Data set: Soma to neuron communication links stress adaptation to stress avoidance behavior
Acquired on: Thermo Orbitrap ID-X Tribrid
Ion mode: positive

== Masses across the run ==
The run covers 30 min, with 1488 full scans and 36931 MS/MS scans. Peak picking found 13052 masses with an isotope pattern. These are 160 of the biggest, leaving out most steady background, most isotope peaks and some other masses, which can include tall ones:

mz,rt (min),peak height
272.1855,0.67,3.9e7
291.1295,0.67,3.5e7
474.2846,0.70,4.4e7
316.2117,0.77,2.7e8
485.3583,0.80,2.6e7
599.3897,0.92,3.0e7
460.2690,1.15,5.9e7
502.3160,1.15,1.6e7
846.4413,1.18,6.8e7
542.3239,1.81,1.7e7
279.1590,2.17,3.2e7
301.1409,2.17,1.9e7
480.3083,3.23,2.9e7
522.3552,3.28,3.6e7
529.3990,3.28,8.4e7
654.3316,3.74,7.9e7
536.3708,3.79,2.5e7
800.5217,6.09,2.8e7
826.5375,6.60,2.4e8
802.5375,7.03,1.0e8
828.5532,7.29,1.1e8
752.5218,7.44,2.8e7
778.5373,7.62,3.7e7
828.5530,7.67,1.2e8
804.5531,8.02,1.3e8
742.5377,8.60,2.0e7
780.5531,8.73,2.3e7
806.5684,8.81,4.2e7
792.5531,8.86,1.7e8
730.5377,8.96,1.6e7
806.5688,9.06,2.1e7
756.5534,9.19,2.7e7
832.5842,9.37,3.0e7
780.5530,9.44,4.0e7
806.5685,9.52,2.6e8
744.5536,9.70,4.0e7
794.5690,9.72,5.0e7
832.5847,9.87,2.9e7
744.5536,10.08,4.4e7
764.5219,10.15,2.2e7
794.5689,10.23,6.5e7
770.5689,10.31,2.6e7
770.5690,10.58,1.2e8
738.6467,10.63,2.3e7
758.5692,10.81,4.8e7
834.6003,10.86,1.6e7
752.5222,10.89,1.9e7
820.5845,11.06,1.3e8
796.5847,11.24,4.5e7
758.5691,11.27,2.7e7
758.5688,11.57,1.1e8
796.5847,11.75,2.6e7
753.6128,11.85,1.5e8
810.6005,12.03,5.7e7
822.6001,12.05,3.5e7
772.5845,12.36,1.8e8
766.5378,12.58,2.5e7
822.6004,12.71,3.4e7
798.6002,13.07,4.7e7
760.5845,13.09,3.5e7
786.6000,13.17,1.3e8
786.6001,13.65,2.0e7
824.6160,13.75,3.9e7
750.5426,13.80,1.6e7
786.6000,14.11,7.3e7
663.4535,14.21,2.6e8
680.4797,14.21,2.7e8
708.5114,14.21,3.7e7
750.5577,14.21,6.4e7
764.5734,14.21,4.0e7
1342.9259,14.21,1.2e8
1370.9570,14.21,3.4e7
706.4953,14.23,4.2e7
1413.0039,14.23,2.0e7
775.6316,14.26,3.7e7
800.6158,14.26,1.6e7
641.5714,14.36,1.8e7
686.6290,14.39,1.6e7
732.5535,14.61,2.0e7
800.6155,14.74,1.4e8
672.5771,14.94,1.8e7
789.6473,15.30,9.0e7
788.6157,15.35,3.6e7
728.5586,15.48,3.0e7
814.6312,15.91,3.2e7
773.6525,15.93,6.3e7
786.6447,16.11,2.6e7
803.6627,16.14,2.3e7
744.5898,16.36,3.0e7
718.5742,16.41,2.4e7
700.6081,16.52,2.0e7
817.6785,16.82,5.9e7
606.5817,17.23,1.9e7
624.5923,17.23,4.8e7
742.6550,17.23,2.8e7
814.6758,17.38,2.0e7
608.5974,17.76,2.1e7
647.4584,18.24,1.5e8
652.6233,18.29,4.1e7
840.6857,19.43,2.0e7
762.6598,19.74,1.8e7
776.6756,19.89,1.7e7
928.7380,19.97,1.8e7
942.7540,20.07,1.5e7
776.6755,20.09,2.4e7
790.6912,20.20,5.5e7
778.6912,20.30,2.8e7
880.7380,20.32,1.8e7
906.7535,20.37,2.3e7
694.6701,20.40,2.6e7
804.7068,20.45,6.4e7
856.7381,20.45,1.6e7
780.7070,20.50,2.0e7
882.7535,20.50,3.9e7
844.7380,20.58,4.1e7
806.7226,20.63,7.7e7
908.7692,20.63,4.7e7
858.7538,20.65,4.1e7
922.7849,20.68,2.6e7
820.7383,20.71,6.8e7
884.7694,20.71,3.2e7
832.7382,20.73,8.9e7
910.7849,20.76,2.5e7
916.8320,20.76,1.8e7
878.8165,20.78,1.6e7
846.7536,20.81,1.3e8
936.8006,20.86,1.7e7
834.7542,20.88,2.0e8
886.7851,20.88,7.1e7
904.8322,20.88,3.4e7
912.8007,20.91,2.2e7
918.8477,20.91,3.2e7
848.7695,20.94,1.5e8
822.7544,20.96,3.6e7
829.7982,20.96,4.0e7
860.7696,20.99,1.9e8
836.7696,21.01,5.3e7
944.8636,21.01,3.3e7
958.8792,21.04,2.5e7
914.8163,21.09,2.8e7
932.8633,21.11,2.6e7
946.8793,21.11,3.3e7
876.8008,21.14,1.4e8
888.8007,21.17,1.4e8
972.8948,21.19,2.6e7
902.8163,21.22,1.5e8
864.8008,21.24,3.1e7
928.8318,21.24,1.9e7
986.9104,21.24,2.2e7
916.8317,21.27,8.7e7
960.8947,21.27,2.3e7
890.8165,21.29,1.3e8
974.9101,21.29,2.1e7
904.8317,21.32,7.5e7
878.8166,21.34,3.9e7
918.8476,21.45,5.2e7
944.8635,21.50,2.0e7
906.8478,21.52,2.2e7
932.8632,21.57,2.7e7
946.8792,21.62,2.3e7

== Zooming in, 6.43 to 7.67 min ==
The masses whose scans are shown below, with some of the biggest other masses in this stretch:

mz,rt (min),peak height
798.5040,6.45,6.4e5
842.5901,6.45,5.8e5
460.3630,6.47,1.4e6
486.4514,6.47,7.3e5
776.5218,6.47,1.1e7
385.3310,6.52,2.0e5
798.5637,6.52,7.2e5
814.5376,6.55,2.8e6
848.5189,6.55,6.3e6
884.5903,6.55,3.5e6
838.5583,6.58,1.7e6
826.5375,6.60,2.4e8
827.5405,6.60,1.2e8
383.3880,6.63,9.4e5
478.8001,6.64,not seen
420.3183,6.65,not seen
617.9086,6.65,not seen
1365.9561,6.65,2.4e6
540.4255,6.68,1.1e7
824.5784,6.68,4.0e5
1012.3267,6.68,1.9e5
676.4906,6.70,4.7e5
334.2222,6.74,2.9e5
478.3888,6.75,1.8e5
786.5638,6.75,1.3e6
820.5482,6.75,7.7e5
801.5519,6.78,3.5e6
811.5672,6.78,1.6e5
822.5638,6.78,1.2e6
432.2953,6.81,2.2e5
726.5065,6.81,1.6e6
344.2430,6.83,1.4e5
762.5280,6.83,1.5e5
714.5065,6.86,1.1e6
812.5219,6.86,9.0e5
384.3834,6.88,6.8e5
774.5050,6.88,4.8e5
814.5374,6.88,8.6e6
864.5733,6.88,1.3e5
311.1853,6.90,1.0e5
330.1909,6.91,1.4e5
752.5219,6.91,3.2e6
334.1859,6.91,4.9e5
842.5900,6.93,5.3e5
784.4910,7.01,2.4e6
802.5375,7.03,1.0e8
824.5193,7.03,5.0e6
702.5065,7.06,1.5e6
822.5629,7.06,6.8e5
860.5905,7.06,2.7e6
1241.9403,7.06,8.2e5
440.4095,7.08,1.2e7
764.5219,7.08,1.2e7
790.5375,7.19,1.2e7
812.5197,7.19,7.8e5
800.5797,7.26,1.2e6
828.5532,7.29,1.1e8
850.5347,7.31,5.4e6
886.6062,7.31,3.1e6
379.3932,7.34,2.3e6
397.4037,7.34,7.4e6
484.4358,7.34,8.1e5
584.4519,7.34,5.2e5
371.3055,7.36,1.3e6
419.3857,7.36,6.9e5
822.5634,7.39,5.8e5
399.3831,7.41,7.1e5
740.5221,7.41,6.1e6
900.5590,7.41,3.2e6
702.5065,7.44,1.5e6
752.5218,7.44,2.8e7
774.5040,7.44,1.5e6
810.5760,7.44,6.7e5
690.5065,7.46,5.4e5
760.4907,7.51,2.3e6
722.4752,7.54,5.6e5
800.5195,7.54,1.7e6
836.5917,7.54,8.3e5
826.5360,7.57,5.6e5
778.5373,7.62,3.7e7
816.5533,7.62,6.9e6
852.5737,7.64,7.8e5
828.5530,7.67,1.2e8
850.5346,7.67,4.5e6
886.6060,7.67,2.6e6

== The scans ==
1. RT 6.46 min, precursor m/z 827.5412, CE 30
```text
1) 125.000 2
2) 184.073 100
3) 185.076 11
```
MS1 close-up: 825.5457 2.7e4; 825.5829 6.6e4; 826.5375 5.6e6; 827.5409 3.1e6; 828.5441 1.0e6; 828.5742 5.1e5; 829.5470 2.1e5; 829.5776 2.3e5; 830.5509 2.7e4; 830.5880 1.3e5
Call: [M+H]+ of PC 40:10, C48H76NO8P. The selected precursor is its M+1 isotope peak.

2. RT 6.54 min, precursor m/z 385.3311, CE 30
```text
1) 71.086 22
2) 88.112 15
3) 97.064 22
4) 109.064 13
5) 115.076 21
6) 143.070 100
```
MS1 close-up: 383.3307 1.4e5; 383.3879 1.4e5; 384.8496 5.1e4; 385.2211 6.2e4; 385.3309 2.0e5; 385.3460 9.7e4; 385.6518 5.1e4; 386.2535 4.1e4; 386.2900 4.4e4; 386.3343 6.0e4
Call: Ion C23H45O4+, likely [M+H]+ of C23H44O4; structure open. Likely class: Fatty Acyls.
Candidates for C23H44O4 [M+H]+, with the chance of each: bis(2-ethylhexyl) heptanedioate, CCCCC(CC)COC(=O)CCCCCC(=O)OCC(CC)CCCC: 0.13; bis(2-ethylhexyl) 3-methylhexanedioate, CCCCC(CC)COC(=O)CCC(C)CC(=O)OCC(CC)CCCC: 0.03; none of these: 0.84
Peaks: m/z 71.086 C5H11+; m/z 97.064 C6H9O+; m/z 109.064 C7H9O+; m/z 115.076 C6H11O2+; m/z 143.070 C7H11O3+

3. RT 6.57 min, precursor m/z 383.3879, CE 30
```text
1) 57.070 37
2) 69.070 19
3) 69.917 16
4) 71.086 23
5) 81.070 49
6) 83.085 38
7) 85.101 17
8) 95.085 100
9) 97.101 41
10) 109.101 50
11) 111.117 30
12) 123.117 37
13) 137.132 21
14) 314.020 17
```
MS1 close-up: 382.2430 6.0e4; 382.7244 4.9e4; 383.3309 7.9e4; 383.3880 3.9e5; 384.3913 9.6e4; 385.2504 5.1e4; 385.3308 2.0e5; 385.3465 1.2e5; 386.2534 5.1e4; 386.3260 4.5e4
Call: Ion C25H51O2+, likely [M+H]+ of C25H50O2; structure open.
Peaks: m/z 57.070 C4H9+; m/z 69.070 C5H9+; m/z 71.086 C5H11+; m/z 81.070 C6H9+; m/z 83.085 C6H11+; m/z 85.101 C6H13+; m/z 95.085 C7H11+; m/z 97.101 C7H13+; m/z 109.101 C8H13+; m/z 111.117 C8H15+; m/z 123.117 C9H15+; m/z 137.132 C10H17+

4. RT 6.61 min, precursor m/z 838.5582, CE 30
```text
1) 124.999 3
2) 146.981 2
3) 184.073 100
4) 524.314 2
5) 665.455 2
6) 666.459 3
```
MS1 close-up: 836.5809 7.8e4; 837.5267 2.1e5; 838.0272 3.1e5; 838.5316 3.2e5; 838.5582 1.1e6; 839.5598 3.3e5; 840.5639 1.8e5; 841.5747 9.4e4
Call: The ion is C46H81NO10P+. Likely class: Glycerophospholipids.
Peaks: m/z 184.073 C5H15NO4P+

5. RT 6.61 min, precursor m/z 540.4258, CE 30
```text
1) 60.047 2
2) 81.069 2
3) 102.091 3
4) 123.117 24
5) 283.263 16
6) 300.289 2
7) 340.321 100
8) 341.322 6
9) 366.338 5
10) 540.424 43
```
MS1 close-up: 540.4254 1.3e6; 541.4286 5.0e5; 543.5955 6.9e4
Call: The ion is C31H58NO6+. Likely class: Fatty Acyls.
Peaks: m/z 123.117 C9H15+; m/z 283.263 C18H35O2+; m/z 340.321 C21H42NO2+; m/z 540.424 precursor

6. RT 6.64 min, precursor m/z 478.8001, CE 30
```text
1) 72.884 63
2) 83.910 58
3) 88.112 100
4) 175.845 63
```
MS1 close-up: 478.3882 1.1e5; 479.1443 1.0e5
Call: Likely inorganic or metal-containing ion.

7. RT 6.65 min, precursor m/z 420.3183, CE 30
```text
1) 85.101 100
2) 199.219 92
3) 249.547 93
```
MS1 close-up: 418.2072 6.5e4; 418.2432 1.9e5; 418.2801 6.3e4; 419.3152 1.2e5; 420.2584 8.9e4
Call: Best ion formula, uncertain: C26H43O4+. The selected precursor is its M+1 isotope peak.

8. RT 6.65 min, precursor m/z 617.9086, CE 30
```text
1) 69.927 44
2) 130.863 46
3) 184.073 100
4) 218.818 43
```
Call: Likely inorganic or metal-containing ion.

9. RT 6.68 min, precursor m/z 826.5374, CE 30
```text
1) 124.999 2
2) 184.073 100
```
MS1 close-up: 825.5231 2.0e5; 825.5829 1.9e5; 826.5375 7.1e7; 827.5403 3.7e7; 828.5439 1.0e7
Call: [M+H]+ of PC 40:10, C48H76NO8P.
Peaks: m/z 184.073 C5H15NO4P+

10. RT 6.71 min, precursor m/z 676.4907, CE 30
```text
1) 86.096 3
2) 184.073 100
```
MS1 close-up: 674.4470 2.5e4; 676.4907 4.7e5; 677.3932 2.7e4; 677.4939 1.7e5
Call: Fragments are those of a phosphatidylcholine. Mass fits PC 28:1, C36H70NO8P, as [M+H]+. Only the total of carbons and double bonds is known.
Peaks: m/z 184.073 C5H15NO4P+

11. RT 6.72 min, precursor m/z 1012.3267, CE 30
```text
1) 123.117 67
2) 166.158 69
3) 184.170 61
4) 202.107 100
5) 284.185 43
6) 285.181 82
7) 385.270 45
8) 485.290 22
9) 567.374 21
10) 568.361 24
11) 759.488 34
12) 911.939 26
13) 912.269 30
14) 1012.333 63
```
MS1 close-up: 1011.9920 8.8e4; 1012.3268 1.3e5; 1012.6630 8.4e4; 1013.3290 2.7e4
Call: Low-mass fragments fit 166.158 C11H20N+, 123.117 C9H15+. No confident formula. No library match. The spectrum may be mixed.

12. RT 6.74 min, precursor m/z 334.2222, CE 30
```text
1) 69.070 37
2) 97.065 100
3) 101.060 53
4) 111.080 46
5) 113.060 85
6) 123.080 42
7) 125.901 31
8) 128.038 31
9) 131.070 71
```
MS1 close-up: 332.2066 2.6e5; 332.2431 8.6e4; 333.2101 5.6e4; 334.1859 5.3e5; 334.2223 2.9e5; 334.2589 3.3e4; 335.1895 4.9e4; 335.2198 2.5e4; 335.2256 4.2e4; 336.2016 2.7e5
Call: The ion is C16H32NO6+.
Peaks: m/z 69.070 C5H9+; m/z 97.065 C6H9O+; m/z 101.060 C5H9O2+; m/z 111.080 C7H11O+; m/z 113.060 C6H9O2+; m/z 123.080 C8H11O+; m/z 131.070 C6H11O3+

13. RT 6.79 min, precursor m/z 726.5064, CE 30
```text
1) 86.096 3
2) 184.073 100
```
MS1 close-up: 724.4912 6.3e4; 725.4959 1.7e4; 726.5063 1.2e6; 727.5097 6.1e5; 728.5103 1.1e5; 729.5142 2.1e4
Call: Ion C40H73NO8P+, likely [M+H]+ of C40H72NO8P; structure open. Likely class: Glycerophospholipids.
Peaks: m/z 184.073 C5H15NO4P+

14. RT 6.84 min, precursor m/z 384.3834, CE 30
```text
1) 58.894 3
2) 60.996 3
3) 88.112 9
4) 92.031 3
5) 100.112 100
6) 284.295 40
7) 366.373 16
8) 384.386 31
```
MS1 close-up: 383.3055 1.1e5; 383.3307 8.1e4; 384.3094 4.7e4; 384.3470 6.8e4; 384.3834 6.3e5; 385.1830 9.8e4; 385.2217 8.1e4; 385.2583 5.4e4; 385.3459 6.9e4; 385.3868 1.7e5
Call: Ion C24H50NO2+, likely [M+H]+ of C24H49NO2; structure open. Likely class: Fatty Acyls.
Peaks: m/z 88.112 C5H14N+; m/z 100.112 C6H14N+; m/z 284.295 C18H38NO+; m/z 366.373 C24H48NO+ loss of H2O; m/z 384.386 precursor

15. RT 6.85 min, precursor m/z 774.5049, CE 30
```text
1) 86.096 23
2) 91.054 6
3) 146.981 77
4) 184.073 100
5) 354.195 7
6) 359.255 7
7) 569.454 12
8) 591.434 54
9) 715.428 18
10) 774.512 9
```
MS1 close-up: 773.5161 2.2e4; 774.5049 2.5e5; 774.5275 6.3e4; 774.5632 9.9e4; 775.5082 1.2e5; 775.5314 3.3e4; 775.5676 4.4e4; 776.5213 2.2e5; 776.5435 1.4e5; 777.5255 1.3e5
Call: The ion is C42H74NNaO8P+. Likely class: Glycerophospholipids.
Peaks: m/z 86.096 C5H12N+; m/z 91.054 C7H7+; m/z 146.981 C2H5NaO4P+; m/z 359.255 C21H36NaO3+; m/z 591.434 C30H65NaO7P+; m/z 715.428 C39H65NaO8P+ loss of C3H9N

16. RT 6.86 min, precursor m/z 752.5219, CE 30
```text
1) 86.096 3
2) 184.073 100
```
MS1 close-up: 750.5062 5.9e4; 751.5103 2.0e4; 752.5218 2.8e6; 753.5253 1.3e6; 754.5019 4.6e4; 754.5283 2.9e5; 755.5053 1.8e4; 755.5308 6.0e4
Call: Ion C42H75NO8P+, likely [M+H]+ of C42H74NO8P; structure open. Likely class: Glycerophospholipids.
Peaks: m/z 184.073 C5H15NO4P+

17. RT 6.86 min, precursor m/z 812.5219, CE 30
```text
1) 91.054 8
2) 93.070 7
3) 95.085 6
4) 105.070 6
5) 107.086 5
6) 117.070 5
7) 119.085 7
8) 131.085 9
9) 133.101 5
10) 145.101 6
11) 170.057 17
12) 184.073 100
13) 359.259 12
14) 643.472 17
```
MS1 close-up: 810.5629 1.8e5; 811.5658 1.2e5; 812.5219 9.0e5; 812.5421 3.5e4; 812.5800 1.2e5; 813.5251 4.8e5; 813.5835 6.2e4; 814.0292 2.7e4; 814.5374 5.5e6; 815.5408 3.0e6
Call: The ion is C47H75NO8P+. Likely class: Glycerophospholipids.
Peaks: m/z 91.054 C7H7+; m/z 93.070 C7H9+; m/z 95.085 C7H11+; m/z 105.070 C8H9+; m/z 107.086 C8H11+; m/z 117.070 C9H9+; m/z 119.085 C9H11+; m/z 131.085 C10H11+; m/z 133.101 C10H13+; m/z 145.101 C11H13+; m/z 170.057 C4H13NO4P+; m/z 184.073 C5H15NO4P+; m/z 643.472 C43H63O4+

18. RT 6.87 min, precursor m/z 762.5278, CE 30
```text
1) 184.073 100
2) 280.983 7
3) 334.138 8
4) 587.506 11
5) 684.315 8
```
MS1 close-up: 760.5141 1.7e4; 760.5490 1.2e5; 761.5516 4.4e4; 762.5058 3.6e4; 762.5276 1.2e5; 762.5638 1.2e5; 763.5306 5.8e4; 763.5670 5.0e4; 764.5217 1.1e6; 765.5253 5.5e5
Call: The ion is C40H77NO10P+. Likely class: Glycerophospholipids.
Peaks: m/z 184.073 C5H15NO4P+

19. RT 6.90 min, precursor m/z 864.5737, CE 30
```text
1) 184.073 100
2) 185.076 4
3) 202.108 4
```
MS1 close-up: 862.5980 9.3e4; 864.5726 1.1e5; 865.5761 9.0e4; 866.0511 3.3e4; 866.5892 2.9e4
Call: Ion C48H83NO10P+, likely [M+H]+ of C48H82NO10P; structure open. Likely class: Glycerophospholipids.
Peaks: m/z 184.073 C5H15NO4P+

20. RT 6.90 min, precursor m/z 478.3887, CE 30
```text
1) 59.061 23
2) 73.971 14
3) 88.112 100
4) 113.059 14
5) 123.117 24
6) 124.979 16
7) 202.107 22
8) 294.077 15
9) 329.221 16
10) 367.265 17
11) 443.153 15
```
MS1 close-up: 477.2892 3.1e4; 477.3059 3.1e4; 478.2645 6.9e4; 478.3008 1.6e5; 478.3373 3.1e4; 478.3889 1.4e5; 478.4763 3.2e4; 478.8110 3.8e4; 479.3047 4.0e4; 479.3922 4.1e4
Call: Best ion formula, uncertain: C29H52NO4+. The spectrum may be mixed.
Peaks: m/z 88.112 C5H14N+; m/z 113.059 C6H9O2+; m/z 123.117 C9H15+; m/z 202.107 C9H16NO4+

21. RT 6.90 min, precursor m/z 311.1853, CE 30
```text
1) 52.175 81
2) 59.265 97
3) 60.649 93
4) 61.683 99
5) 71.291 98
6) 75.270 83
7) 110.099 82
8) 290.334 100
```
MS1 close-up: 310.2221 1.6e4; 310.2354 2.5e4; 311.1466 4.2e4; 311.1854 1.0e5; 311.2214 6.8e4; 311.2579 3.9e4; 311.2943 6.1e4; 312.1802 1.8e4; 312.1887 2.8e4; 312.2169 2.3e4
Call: Best ion formula, uncertain: C17H27O5+. This ion alone may not settle the call. Some main peaks are unassigned, so the spectrum may be mixed. The spectrum may be mixed.

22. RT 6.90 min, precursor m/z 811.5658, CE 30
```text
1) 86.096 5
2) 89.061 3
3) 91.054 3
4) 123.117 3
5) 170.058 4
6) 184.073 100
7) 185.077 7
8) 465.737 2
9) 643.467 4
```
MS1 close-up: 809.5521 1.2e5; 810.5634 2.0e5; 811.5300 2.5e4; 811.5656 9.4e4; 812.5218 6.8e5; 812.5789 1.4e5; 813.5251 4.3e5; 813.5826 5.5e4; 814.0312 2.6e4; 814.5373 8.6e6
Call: Best ion formula, uncertain: C45H81NO9P+.

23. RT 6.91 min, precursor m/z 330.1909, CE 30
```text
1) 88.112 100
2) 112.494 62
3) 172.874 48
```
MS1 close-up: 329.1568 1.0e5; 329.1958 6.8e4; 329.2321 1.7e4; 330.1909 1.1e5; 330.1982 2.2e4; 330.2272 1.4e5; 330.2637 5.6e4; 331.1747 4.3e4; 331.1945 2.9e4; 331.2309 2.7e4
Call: Best ion formula, uncertain: C16H28NO6+. This scan alone may not settle the call. Some main peaks are unassigned, so the spectrum may be mixed. The spectrum may be mixed.

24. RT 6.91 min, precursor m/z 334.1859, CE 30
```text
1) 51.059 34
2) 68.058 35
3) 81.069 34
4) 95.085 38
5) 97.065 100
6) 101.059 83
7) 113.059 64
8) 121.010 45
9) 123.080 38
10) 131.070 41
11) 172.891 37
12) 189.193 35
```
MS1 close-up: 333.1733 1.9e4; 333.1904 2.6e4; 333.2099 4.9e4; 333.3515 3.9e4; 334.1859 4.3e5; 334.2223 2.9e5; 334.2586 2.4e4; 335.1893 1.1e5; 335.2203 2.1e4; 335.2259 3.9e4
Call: Best ion formula, uncertain: C15H28NO7+. This scan alone may not settle the call.
Peaks: m/z 81.069 C6H9+; m/z 95.085 C7H11+; m/z 97.065 C6H9O+; m/z 101.059 C5H9O2+; m/z 113.059 C6H9O2+; m/z 123.080 C8H11O+; m/z 131.070 C6H11O3+

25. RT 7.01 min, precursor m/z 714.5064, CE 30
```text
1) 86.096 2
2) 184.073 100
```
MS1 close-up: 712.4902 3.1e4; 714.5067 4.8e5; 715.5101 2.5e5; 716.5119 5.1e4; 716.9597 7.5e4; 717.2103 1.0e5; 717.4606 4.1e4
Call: Best ion formula, uncertain: C39H73NO8P+.
Peaks: m/z 184.073 C5H15NO4P+

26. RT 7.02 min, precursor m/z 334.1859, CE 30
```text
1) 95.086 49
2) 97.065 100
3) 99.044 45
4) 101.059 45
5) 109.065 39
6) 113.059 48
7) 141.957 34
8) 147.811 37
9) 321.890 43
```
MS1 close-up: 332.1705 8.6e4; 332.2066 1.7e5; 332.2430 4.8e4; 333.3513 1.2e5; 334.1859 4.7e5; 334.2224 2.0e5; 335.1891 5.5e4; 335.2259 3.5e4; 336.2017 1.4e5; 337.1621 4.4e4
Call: The ion is C15H28NO7+. This scan alone may not settle the call.
Peaks: m/z 95.086 C7H11+; m/z 97.065 C6H9O+; m/z 99.044 C5H7O2+; m/z 101.059 C5H9O2+; m/z 109.065 C7H9O+; m/z 113.059 C6H9O2+

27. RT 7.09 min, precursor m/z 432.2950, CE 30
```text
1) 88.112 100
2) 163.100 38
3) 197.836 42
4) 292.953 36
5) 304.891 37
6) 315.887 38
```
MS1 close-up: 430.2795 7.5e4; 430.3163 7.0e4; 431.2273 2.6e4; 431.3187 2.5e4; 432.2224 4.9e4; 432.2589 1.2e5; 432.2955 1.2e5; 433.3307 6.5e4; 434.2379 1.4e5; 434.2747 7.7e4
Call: Best ion formula, uncertain: C22H42NO7+. This scan alone may not settle the call. Some main peaks are unassigned, so the spectrum may be mixed. The spectrum may be mixed.

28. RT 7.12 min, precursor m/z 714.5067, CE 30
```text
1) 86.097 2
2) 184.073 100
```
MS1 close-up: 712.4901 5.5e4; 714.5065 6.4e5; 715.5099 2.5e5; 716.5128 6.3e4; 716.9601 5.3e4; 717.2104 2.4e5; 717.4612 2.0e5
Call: Best ion formula, uncertain: C39H73NO8P+.
Peaks: m/z 184.073 C5H15NO4P+

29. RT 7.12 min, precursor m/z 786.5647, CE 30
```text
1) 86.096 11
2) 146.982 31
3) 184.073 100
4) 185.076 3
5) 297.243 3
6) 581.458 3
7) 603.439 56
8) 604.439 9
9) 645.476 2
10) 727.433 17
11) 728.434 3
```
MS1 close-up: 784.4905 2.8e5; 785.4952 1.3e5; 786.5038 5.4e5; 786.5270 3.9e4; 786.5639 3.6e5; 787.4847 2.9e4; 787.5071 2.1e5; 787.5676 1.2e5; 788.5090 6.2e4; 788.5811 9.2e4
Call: Best ion formula, uncertain: C43H81NO9P+. The spectrum may be mixed.
Peaks: m/z 86.096 C5H12N+; m/z 184.073 C5H15NO4P+; m/z 603.439 C33H64O7P+

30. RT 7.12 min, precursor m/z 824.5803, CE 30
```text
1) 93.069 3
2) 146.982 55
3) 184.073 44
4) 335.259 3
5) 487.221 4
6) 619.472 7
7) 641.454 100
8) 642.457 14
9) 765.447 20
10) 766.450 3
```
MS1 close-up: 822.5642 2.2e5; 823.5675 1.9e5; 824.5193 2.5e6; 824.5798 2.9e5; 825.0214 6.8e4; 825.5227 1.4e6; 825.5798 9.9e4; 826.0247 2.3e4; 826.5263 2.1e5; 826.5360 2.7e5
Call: Probably PC 38:5;O, C46H82NO9P, as [M+H]+. This scan alone may not settle the call. The spectrum may be mixed.
Peaks: m/z 184.073 C5H15NO4P+; m/z 641.454 C36H66O7P+

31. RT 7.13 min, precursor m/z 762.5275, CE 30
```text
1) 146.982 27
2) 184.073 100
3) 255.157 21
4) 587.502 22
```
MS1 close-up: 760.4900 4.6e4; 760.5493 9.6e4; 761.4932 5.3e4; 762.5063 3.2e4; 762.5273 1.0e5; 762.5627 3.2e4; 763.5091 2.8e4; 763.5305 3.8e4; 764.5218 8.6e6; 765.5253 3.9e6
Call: Probably PS 34:1, C40H76NO10P, as [M+H]+.
Peaks: m/z 184.073 C5H15NO4P+; m/z 587.502 C38H67O4+

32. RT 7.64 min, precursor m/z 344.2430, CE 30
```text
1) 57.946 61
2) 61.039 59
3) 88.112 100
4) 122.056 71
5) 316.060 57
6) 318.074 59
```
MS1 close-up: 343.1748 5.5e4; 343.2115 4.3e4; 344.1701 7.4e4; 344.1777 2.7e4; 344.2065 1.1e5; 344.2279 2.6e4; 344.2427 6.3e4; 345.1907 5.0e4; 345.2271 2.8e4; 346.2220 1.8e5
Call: Best ion formula, uncertain: C18H34NO5+. This scan alone may not settle the call. Some main peaks are unassigned, so the spectrum may be mixed. The spectrum may be mixed.

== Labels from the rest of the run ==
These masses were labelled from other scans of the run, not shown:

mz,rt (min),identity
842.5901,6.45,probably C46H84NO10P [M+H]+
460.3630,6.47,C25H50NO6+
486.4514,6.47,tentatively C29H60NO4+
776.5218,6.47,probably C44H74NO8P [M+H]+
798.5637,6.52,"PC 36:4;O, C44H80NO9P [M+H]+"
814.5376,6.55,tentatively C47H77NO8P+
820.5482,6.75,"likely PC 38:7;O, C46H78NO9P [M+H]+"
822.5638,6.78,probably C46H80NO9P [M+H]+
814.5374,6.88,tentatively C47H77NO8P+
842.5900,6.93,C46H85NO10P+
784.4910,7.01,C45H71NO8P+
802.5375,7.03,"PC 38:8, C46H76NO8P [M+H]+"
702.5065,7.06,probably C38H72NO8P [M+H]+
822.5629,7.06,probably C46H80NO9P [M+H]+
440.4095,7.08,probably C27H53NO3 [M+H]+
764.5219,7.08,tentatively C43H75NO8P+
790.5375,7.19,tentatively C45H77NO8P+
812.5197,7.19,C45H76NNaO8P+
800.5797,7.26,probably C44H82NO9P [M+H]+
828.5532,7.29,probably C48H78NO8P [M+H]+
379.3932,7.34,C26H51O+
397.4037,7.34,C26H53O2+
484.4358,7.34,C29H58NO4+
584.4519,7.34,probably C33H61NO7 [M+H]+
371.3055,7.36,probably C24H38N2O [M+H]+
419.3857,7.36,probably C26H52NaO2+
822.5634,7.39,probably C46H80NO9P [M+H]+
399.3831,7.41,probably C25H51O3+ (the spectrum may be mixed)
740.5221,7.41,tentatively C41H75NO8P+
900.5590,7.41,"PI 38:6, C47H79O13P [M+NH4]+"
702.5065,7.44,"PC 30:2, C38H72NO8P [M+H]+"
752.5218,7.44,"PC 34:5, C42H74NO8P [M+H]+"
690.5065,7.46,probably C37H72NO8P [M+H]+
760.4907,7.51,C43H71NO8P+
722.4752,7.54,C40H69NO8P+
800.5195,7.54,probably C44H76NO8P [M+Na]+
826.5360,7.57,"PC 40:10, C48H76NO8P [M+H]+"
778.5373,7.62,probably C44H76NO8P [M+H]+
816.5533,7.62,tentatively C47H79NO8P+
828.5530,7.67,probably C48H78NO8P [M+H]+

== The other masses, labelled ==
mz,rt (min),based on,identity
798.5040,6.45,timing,probably [M+Na]+ of the molecule that gives 776.5218 (C44H74NO8P)
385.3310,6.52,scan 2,probably C23H44O4 [M+H]+
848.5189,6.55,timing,probably [M+Na]+ of the molecule that gives 826.5375 (PC 40:10)
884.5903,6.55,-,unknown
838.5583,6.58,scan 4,C46H81NO10P+
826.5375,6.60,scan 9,"PC 40:10, C48H76NO8P [M+H]+"
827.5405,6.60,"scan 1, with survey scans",probably an isotope peak of 826.5375
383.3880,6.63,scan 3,probably C25H50O2 [M+H]+
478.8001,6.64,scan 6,"probably an inorganic or metal-containing ion (not in the survey scan, so doubtful)"
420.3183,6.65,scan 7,"perhaps an isotope peak of C26H43O4+ (not in the survey scan, so doubtful)"
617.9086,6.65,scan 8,"probably an inorganic or metal-containing ion (not in the survey scan, so doubtful)"
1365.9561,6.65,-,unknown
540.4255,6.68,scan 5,C31H58NO6+
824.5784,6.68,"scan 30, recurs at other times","likely PC 38:5;O, C46H82NO9P [M+H]+ (the spectrum may be mixed) (perhaps background, or a peak's tail)"
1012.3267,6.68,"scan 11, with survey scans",probably an isotope peak of 1011.9922
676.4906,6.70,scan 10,"PC 28:1, C36H70NO8P [M+H]+"
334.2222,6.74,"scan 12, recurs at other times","C16H32NO6+ (perhaps background, or a peak's tail)"
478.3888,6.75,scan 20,tentatively C29H52NO4+ (the spectrum may be mixed)
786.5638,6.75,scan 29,tentatively C43H81NO9P+ (the spectrum may be mixed)
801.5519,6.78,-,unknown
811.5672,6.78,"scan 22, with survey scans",probably an isotope peak of 810.5635
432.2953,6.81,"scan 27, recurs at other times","tentatively C22H42NO7+ (the spectrum may be mixed) (perhaps background, or a peak's tail)"
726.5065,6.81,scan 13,probably C40H72NO8P [M+H]+
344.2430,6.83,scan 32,tentatively C18H34NO5+ (the spectrum may be mixed)
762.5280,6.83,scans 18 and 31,"likely PS 34:1, C40H76NO10P [M+H]+"
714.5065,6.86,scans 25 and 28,tentatively C39H73NO8P+
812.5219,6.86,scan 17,C47H75NO8P+
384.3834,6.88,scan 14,probably C24H49NO2 [M+H]+
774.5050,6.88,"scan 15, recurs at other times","C42H74NNaO8P+ (perhaps background, or a peak's tail)"
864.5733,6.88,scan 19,probably C48H82NO10P [M+H]+
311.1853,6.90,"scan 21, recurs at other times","tentatively C17H27O5+ (the spectrum may be mixed) (perhaps background, or a peak's tail)"
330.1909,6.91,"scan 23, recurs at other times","tentatively C16H28NO6+ (the spectrum may be mixed) (perhaps background, or a peak's tail)"
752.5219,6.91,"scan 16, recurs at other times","probably C42H74NO8P [M+H]+ (perhaps background, or a peak's tail)"
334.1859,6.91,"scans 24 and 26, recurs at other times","tentatively C15H28NO7+ (perhaps background, or a peak's tail)"
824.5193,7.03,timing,probably [M+Na]+ of the molecule that gives 802.5375 (PC 38:8)
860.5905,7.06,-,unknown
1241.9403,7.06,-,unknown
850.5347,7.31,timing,probably [M+Na]+ of the molecule that gives 828.5532 (C48H78NO8P)
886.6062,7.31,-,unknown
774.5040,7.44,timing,probably [M+Na]+ of the molecule that gives 752.5218 (PC 34:5)
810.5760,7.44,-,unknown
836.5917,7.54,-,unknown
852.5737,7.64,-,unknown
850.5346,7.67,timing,probably [M+Na]+ of the molecule that gives 828.5530 (C48H78NO8P)
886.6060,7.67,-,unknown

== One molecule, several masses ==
- At 6.47 min, 2 masses probably come from one molecule, C44H74NO8P: 776.5218 [M+H]+ and 798.5040 [M+Na]+.
- At 6.60 min, 2 masses probably come from one molecule, PC 40:10 (C48H76NO8P): 826.5375 [M+H]+ and 848.5189 [M+Na]+.
- At 7.03 min, 2 masses probably come from one molecule, PC 38:8 (C46H76NO8P): 802.5375 [M+H]+ and 824.5193 [M+Na]+.
- At 7.29 min, 2 masses probably come from one molecule, C48H78NO8P: 828.5532 [M+H]+ and 850.5347 [M+Na]+.
- At 7.44 min, 2 masses probably come from one molecule, PC 34:5 (C42H74NO8P): 752.5218 [M+H]+ and 774.5040 [M+Na]+.
- At 7.67 min, 2 masses probably come from one molecule, C48H78NO8P: 828.5530 [M+H]+ and 850.5346 [M+Na]+.